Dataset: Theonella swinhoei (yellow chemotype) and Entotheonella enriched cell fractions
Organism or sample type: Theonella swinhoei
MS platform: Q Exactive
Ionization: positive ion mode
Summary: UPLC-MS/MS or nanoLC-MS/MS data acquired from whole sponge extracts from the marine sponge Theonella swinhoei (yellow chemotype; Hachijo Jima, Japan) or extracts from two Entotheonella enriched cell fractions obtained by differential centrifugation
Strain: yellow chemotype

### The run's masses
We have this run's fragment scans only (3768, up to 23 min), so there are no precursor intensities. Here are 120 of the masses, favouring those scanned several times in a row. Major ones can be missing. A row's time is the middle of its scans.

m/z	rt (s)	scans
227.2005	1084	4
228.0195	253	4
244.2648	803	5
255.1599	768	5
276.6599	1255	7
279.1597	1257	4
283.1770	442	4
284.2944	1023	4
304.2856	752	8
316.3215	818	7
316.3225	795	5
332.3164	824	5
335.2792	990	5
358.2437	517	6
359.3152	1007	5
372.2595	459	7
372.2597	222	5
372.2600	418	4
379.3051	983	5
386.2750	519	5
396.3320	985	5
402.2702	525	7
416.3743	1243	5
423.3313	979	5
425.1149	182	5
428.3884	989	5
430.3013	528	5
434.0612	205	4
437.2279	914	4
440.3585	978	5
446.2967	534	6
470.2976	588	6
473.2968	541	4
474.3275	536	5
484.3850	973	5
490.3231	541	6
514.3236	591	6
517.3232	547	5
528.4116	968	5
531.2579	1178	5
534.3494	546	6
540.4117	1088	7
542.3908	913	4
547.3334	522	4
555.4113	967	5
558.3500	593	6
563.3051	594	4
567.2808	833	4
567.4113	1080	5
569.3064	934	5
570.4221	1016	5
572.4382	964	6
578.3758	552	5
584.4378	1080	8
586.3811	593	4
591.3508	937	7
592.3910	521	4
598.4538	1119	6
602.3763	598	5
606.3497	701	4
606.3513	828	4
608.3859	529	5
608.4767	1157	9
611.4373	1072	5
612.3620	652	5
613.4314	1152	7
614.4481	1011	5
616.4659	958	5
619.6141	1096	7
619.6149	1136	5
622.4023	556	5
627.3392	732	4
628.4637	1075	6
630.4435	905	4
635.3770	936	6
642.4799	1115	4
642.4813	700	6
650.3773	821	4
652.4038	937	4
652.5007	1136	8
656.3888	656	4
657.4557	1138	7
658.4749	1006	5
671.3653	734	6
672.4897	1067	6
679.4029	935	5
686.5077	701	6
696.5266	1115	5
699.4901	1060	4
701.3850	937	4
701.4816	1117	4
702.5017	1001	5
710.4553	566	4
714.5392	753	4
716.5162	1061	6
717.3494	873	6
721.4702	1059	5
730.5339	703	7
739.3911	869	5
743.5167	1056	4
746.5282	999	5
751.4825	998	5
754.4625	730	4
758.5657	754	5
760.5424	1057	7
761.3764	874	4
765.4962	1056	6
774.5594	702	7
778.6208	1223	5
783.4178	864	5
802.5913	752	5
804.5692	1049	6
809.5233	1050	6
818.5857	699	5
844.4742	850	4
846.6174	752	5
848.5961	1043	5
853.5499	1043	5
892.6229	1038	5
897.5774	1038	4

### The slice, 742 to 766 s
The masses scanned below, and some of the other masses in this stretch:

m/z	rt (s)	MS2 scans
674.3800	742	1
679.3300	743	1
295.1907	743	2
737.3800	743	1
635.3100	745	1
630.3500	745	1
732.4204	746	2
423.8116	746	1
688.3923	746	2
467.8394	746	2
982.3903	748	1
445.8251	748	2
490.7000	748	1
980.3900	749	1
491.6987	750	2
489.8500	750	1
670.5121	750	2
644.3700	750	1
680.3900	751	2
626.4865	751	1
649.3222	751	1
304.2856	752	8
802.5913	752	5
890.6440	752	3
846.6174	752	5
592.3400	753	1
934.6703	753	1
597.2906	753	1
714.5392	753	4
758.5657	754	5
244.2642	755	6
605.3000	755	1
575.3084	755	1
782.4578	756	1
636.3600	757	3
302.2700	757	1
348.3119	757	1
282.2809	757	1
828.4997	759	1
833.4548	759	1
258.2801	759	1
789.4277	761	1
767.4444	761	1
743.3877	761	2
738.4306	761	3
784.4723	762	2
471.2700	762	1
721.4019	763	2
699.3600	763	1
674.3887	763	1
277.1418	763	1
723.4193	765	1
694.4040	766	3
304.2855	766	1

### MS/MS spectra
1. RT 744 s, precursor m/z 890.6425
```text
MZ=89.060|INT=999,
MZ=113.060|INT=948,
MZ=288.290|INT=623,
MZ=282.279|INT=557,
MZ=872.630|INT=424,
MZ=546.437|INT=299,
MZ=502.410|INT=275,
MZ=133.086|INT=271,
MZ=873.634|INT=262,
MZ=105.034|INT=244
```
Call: Losses from the precursor: H2O to 872.630. Fragments with one fitting formula: 89.060 C4H9O2+. No formula scored well. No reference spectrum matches.

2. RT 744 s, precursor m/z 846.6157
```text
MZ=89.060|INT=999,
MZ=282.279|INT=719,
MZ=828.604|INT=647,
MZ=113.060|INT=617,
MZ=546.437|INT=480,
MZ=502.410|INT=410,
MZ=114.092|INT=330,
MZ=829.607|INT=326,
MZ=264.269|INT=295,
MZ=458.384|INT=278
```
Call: Losses from the precursor: H2O to 828.604. Fragments with one fitting formula: 114.092 C6H12NO+, 113.060 C6H9O2+, 89.060 C4H9O2+. No formula scored well. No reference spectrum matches.

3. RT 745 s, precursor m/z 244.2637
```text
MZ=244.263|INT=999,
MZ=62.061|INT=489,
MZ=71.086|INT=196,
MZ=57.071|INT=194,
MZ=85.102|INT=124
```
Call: Ion formula C15H34NO+; adduct and structure open.

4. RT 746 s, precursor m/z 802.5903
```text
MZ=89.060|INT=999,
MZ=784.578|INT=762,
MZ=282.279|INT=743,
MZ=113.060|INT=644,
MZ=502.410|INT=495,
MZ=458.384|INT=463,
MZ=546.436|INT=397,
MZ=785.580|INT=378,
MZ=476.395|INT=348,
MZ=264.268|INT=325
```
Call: Fragments with one fitting formula: 113.060 C6H9O2+, 89.060 C4H9O2+. No formula scored well. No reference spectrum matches.

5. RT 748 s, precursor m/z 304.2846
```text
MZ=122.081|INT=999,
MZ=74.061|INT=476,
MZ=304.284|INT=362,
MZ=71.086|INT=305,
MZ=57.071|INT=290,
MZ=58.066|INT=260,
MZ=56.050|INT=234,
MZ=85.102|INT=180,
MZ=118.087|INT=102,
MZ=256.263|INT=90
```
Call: Ion C17H38NO3+, likely [M+H]+ of C17H37NO3; structure open.
Chance of each structure for C17H37NO3 [M+H]+: N,N-bis(2-hydroxyethyl)tridecan-1-amine oxide, CCCCCCCCCCCCC[N+]([O-])(CCO)CCO (0.51); CCCCCCCCCCCC(C)[N+]([O-])(CCO)CCO (in silico) (0.03); other (0.46)

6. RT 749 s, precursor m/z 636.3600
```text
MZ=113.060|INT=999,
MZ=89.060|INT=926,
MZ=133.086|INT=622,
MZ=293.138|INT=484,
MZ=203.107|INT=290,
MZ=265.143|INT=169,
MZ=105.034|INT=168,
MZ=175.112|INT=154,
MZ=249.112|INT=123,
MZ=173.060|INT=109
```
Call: Fragments with one fitting formula: 113.060 C6H9O2+, 89.060 C4H9O2+. Candidate ion formulas, none certain: C30H54NO13+, score 0.82. If right, neutral C30H50O13, [M+NH4]+. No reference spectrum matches.

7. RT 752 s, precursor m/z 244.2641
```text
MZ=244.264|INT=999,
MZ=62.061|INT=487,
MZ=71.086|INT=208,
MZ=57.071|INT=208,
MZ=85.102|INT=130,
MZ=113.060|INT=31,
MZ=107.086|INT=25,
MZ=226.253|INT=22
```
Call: Fragment formulas: 226.253 C15H32N+, 85.102 C6H13+, 71.086 C5H11+, 62.061 C2H8NO+, 57.071 C4H9+. Ion C15H34NO+, likely [M+H]+ of C15H33NO; structure open.
Chance of each structure for C15H33NO [M+H]+: 2-(tridecan-2-ylamino)ethanol, CCCCCCCCCCCC(C)NCCO (0.15); other (0.85)

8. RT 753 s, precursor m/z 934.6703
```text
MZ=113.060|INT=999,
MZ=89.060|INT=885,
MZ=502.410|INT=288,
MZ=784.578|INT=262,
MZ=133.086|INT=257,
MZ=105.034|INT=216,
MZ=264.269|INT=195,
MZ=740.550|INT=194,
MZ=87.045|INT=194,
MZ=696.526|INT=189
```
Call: Fragments with one fitting formula: 113.060 C6H9O2+, 89.060 C4H9O2+, 87.045 C4H7O2+. No formula scored well. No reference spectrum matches.

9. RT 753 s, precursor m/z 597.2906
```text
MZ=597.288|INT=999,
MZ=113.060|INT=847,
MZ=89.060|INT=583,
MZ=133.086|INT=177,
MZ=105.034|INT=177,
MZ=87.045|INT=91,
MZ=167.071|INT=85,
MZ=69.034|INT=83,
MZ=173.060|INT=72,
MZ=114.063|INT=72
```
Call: Fragments with one fitting formula: 113.060 C6H9O2+, 89.060 C4H9O2+, 87.045 C4H7O2+, 69.034 C4H5O+. No formula scored well. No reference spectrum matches.

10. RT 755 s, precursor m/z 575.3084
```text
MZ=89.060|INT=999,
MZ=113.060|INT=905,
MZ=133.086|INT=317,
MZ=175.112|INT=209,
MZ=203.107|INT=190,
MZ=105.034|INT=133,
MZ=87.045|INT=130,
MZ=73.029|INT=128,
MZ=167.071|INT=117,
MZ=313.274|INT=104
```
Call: Fragments with one fitting formula: 113.060 C6H9O2+, 89.060 C4H9O2+, 87.045 C4H7O2+, 73.029 C3H5O2+. Candidate ion formulas, none certain: C28H47O12+, score 0.55. If right, neutral C28H46O12, [M+H]+. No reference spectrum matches.

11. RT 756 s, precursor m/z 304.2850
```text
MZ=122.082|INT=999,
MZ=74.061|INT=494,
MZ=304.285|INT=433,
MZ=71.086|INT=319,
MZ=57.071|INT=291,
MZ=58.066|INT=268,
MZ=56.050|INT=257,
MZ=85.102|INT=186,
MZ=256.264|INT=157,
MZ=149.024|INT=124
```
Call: Ion formula C17H38NO3+; adduct and structure open.

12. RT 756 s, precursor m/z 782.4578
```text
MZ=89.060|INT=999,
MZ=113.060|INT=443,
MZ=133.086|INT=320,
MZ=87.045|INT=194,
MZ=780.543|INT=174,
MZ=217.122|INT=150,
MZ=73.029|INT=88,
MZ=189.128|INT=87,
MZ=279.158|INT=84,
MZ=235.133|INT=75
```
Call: Fragments with one fitting formula: 113.060 C6H9O2+, 89.060 C4H9O2+, 87.045 C4H7O2+, 73.029 C3H5O2+. No formula scored well. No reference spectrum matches.

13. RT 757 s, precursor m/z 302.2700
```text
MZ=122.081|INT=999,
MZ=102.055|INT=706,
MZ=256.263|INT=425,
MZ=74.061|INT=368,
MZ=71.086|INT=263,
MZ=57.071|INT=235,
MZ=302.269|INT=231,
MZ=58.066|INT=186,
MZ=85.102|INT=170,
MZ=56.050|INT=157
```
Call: Assigned product ions: 256.263 C16H34NO+, 122.081 C4H12NO3+, 102.055 C4H8NO2+, 74.061 C3H8NO+. Ion C17H36NO3+, likely [M+H]+ of C17H35NO3; structure open.

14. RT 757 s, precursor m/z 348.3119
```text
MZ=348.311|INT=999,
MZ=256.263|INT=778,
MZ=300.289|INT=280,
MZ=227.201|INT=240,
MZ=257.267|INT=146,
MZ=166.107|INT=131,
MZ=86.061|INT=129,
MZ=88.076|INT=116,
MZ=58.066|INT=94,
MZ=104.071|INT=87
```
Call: Ion C19H42NO4+, likely [M+H]+ of C19H41NO4; structure open.
Chance of each structure for C19H41NO4 [M+H]+: CCCCCCCCCCCCC[N+]([O-])(CCO)CCOCCO (in silico) (0.20); other (0.80)

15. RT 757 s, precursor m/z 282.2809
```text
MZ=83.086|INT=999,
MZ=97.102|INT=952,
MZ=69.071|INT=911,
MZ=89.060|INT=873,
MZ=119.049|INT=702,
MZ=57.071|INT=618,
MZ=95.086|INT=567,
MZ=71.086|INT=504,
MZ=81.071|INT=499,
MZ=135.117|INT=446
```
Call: Assigned product ions: 97.102 C7H13+, 83.086 C6H11+. Ion formula C18H36NO+; adduct and structure open. Likely class: Fatty Acyls.

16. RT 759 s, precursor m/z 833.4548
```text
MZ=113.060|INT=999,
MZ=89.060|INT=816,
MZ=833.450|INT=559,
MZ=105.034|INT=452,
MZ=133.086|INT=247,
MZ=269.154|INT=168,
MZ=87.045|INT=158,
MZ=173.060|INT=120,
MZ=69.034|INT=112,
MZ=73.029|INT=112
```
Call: Fragments with one fitting formula: 113.060 C6H9O2+, 89.060 C4H9O2+, 87.045 C4H7O2+, 73.029 C3H5O2+, 69.034 C4H5O+. No formula scored well. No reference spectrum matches.

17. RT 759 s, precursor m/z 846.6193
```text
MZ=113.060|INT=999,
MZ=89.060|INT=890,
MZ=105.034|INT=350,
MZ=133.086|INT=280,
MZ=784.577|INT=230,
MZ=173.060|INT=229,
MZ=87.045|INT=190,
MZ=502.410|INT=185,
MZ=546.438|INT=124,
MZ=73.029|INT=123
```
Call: Fragments with one fitting formula: 113.060 C6H9O2+, 89.060 C4H9O2+, 87.045 C4H7O2+, 73.029 C3H5O2+. No formula scored well. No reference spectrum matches.

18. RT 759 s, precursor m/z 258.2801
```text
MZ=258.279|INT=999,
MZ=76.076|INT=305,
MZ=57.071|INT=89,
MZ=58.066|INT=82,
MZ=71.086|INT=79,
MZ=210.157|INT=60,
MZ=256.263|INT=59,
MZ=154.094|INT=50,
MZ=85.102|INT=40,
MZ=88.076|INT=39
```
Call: Fragments: 76.076 C3H10NO+, 58.066 C3H8N+, 57.071 C4H9+. Ion C16H36NO+, likely [M+H]+ of C16H35NO; structure open.

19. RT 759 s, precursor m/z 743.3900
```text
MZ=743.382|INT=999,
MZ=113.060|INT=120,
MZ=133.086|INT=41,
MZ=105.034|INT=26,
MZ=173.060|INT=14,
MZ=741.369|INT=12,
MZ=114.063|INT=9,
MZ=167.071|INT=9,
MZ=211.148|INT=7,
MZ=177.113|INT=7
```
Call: Fragments with one fitting formula: 113.060 C6H9O2+. Candidate ion formulas, none certain: C41H56N2NaO9+, score 0.10. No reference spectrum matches.

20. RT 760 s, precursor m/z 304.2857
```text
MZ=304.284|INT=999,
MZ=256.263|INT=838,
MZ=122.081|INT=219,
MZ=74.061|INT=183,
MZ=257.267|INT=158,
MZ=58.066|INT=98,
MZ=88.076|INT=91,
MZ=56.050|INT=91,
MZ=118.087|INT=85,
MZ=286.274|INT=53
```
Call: Ion formula C17H38NO3+; adduct and structure open. Likely class: Organonitrogen compounds.
Chance of each structure for C17H37NO3 [M+H]+: N,N-bis(2-hydroxyethyl)tridecan-1-amine oxide, CCCCCCCCCCCCC[N+]([O-])(CCO)CCO (0.34); other (0.66)

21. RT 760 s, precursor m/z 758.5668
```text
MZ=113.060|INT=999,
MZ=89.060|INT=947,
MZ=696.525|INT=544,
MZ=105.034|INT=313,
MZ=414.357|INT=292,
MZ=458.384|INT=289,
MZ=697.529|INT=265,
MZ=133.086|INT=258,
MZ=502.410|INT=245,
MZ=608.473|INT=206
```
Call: Fragments with one fitting formula: 113.060 C6H9O2+, 89.060 C4H9O2+. No formula scored well. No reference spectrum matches.

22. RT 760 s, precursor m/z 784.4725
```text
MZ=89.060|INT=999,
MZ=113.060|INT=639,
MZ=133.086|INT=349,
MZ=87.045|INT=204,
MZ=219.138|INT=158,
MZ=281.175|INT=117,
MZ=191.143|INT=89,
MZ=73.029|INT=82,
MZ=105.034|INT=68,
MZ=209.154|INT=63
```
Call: Fragments with one fitting formula: 113.060 C6H9O2+, 89.060 C4H9O2+, 87.045 C4H7O2+, 73.029 C3H5O2+. No formula scored well. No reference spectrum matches.

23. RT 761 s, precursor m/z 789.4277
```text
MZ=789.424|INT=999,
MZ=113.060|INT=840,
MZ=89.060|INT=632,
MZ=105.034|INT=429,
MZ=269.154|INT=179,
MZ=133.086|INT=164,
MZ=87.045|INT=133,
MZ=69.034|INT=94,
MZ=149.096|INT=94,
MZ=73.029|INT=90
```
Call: Fragments with one fitting formula: 113.060 C6H9O2+, 89.060 C4H9O2+, 87.045 C4H7O2+, 73.029 C3H5O2+, 69.034 C4H5O+. No formula scored well. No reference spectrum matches.

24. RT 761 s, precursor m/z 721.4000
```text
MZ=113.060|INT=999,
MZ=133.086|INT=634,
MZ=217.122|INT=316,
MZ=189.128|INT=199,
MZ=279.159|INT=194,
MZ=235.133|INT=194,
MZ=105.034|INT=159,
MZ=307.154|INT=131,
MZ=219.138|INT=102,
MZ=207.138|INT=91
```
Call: Fragments with one fitting formula: 113.060 C6H9O2+. Candidate ion formulas, none certain: C35H61O15+, score 0.66. If right, neutral C35H60O15, [M+H]+. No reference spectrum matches.

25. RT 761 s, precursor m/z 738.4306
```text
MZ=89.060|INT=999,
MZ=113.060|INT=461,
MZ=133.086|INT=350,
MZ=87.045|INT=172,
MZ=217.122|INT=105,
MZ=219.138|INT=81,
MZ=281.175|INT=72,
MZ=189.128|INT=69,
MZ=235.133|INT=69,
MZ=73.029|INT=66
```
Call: Fragments with one fitting formula: 113.060 C6H9O2+, 89.060 C4H9O2+, 87.045 C4H7O2+, 73.029 C3H5O2+. Candidate ion formulas, none certain: C35H64NO15+, score 0.15. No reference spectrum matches.

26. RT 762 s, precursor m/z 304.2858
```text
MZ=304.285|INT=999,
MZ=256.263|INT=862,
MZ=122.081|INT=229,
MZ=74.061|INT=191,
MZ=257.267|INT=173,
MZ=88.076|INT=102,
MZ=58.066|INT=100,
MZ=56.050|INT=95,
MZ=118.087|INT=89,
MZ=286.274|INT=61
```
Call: Ion formula C17H38NO3+; adduct and structure open. Likely class: Organonitrogen compounds.
Chance of each structure for C17H37NO3 [M+H]+: N,N-bis(2-hydroxyethyl)tridecan-1-amine oxide, CCCCCCCCCCCCC[N+]([O-])(CCO)CCO (0.34); other (0.66)

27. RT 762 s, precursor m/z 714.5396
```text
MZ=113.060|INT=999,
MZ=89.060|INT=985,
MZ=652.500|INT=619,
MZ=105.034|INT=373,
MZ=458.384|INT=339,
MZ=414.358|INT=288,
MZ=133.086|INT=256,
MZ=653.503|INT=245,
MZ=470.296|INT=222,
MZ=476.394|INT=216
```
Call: Fragments with one fitting formula: 113.060 C6H9O2+, 89.060 C4H9O2+. No formula scored well. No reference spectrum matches.

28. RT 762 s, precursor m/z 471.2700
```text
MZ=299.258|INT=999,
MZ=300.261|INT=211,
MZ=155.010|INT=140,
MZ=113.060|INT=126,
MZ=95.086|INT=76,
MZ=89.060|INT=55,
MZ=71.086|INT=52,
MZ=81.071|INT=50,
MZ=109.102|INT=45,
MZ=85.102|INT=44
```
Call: [M+H]+ of LPG 15:0, C21H43O9P.

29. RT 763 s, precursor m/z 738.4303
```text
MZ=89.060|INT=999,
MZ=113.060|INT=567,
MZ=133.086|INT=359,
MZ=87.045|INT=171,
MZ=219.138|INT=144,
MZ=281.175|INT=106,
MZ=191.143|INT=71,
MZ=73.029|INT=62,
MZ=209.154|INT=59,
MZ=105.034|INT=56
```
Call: Fragments with one fitting formula: 113.060 C6H9O2+, 89.060 C4H9O2+, 87.045 C4H7O2+, 73.029 C3H5O2+. Candidate ion formulas, none certain: C35H64NO15+, score 0.34. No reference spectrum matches.

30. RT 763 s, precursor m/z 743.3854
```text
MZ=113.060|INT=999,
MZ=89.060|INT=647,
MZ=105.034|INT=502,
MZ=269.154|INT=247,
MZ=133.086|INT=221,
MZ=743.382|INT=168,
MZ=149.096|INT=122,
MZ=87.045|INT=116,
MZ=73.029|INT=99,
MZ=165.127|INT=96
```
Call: Fragments with one fitting formula: 113.060 C6H9O2+, 89.060 C4H9O2+, 87.045 C4H7O2+, 73.029 C3H5O2+. Candidate ion formulas, none certain: C37H59O15+, score 0.73. If right, neutral C37H58O15, [M+H]+. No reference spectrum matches.

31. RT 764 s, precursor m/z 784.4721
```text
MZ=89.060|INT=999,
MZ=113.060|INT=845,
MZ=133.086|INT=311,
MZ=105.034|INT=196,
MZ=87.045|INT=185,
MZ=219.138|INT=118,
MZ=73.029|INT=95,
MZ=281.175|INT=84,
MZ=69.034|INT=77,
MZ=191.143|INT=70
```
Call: Fragments with one fitting formula: 113.060 C6H9O2+, 89.060 C4H9O2+, 87.045 C4H7O2+, 73.029 C3H5O2+, 69.034 C4H5O+. No formula scored well. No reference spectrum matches.

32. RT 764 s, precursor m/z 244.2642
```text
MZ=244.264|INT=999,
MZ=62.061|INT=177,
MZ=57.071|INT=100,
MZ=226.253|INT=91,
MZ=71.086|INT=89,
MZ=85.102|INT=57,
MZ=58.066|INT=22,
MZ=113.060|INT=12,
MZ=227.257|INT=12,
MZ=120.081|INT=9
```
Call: Ion C15H34NO+, likely [M+H]+ of C15H33NO; structure open.
Chance of each structure for C15H33NO [M+H]+: 2-(tridecan-2-ylamino)ethanol, CCCCCCCCCCCC(C)NCCO (0.15); other (0.85)

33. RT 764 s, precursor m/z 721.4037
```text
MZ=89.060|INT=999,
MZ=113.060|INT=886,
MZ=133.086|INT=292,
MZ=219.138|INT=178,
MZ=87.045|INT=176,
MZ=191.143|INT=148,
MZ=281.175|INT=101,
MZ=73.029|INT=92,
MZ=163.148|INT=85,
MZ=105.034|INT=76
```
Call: Fragments with one fitting formula: 163.148 C12H19+, 113.060 C6H9O2+, 89.060 C4H9O2+, 87.045 C4H7O2+, 73.029 C3H5O2+. Candidate ion formulas, none certain: C35H61O15+, score 0.33. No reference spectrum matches.

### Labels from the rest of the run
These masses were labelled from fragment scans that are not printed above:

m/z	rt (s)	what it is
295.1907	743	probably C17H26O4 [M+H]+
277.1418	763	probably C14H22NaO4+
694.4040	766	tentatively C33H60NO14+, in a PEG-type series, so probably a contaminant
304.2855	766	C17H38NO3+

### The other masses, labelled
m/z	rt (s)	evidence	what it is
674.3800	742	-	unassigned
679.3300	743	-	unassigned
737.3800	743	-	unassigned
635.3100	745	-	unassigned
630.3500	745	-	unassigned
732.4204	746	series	probably a PEG-type polymer or detergent, in a series with steps of C2H4O
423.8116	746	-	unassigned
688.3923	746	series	probably a PEG-type polymer or detergent, in a series with steps of C2H4O
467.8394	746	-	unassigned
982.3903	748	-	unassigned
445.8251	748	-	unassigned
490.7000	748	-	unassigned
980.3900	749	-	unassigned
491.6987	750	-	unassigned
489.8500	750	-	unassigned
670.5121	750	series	probably a PEG-type polymer or detergent, in a series with steps of C2H4O
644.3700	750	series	probably a PEG-type polymer or detergent, in a series with steps of C2H4O
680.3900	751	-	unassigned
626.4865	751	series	probably a PEG-type polymer or detergent, in a series with steps of C2H4O
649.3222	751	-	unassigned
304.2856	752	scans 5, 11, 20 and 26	probably C17H37NO3 [M+H]+
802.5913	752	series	probably a PEG-type polymer or detergent, in a series with steps of C2H4O
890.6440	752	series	probably a PEG-type polymer or detergent, in a series with steps of C2H4O
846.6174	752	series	probably a PEG-type polymer or detergent, in a series with steps of C2H4O
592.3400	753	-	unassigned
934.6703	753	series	probably a PEG-type polymer or detergent, in a series with steps of C2H4O
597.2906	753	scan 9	unassigned
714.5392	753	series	probably a PEG-type polymer or detergent, in a series with steps of C2H4O
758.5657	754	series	probably a PEG-type polymer or detergent, in a series with steps of C2H4O
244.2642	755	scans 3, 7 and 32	probably C15H33NO [M+H]+
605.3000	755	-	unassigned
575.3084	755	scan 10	unassigned
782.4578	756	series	probably a PEG-type polymer or detergent, in a series with steps of C2H4O
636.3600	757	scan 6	unassigned
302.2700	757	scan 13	probably C17H35NO3 [M+H]+
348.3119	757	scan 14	probably C19H41NO4 [M+H]+
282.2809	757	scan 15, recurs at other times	C18H36NO+ (perhaps background, or a peak's tail)
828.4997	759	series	probably a PEG-type polymer or detergent, in a series with steps of C2H4O
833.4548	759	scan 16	unassigned
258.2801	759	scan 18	probably C16H35NO [M+H]+
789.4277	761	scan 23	unassigned
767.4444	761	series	probably a PEG-type polymer or detergent, in a series with steps of C2H4O
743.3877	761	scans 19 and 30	unassigned
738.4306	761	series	probably a PEG-type polymer or detergent, in a series with steps of C2H4O
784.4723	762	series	probably a PEG-type polymer or detergent, in a series with steps of C2H4O
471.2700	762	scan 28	LPG 15:0, C21H43O9P [M+H]+
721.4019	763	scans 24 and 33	unassigned
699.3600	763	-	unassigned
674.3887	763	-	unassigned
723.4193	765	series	probably a PEG-type polymer or detergent, in a series with steps of C2H4O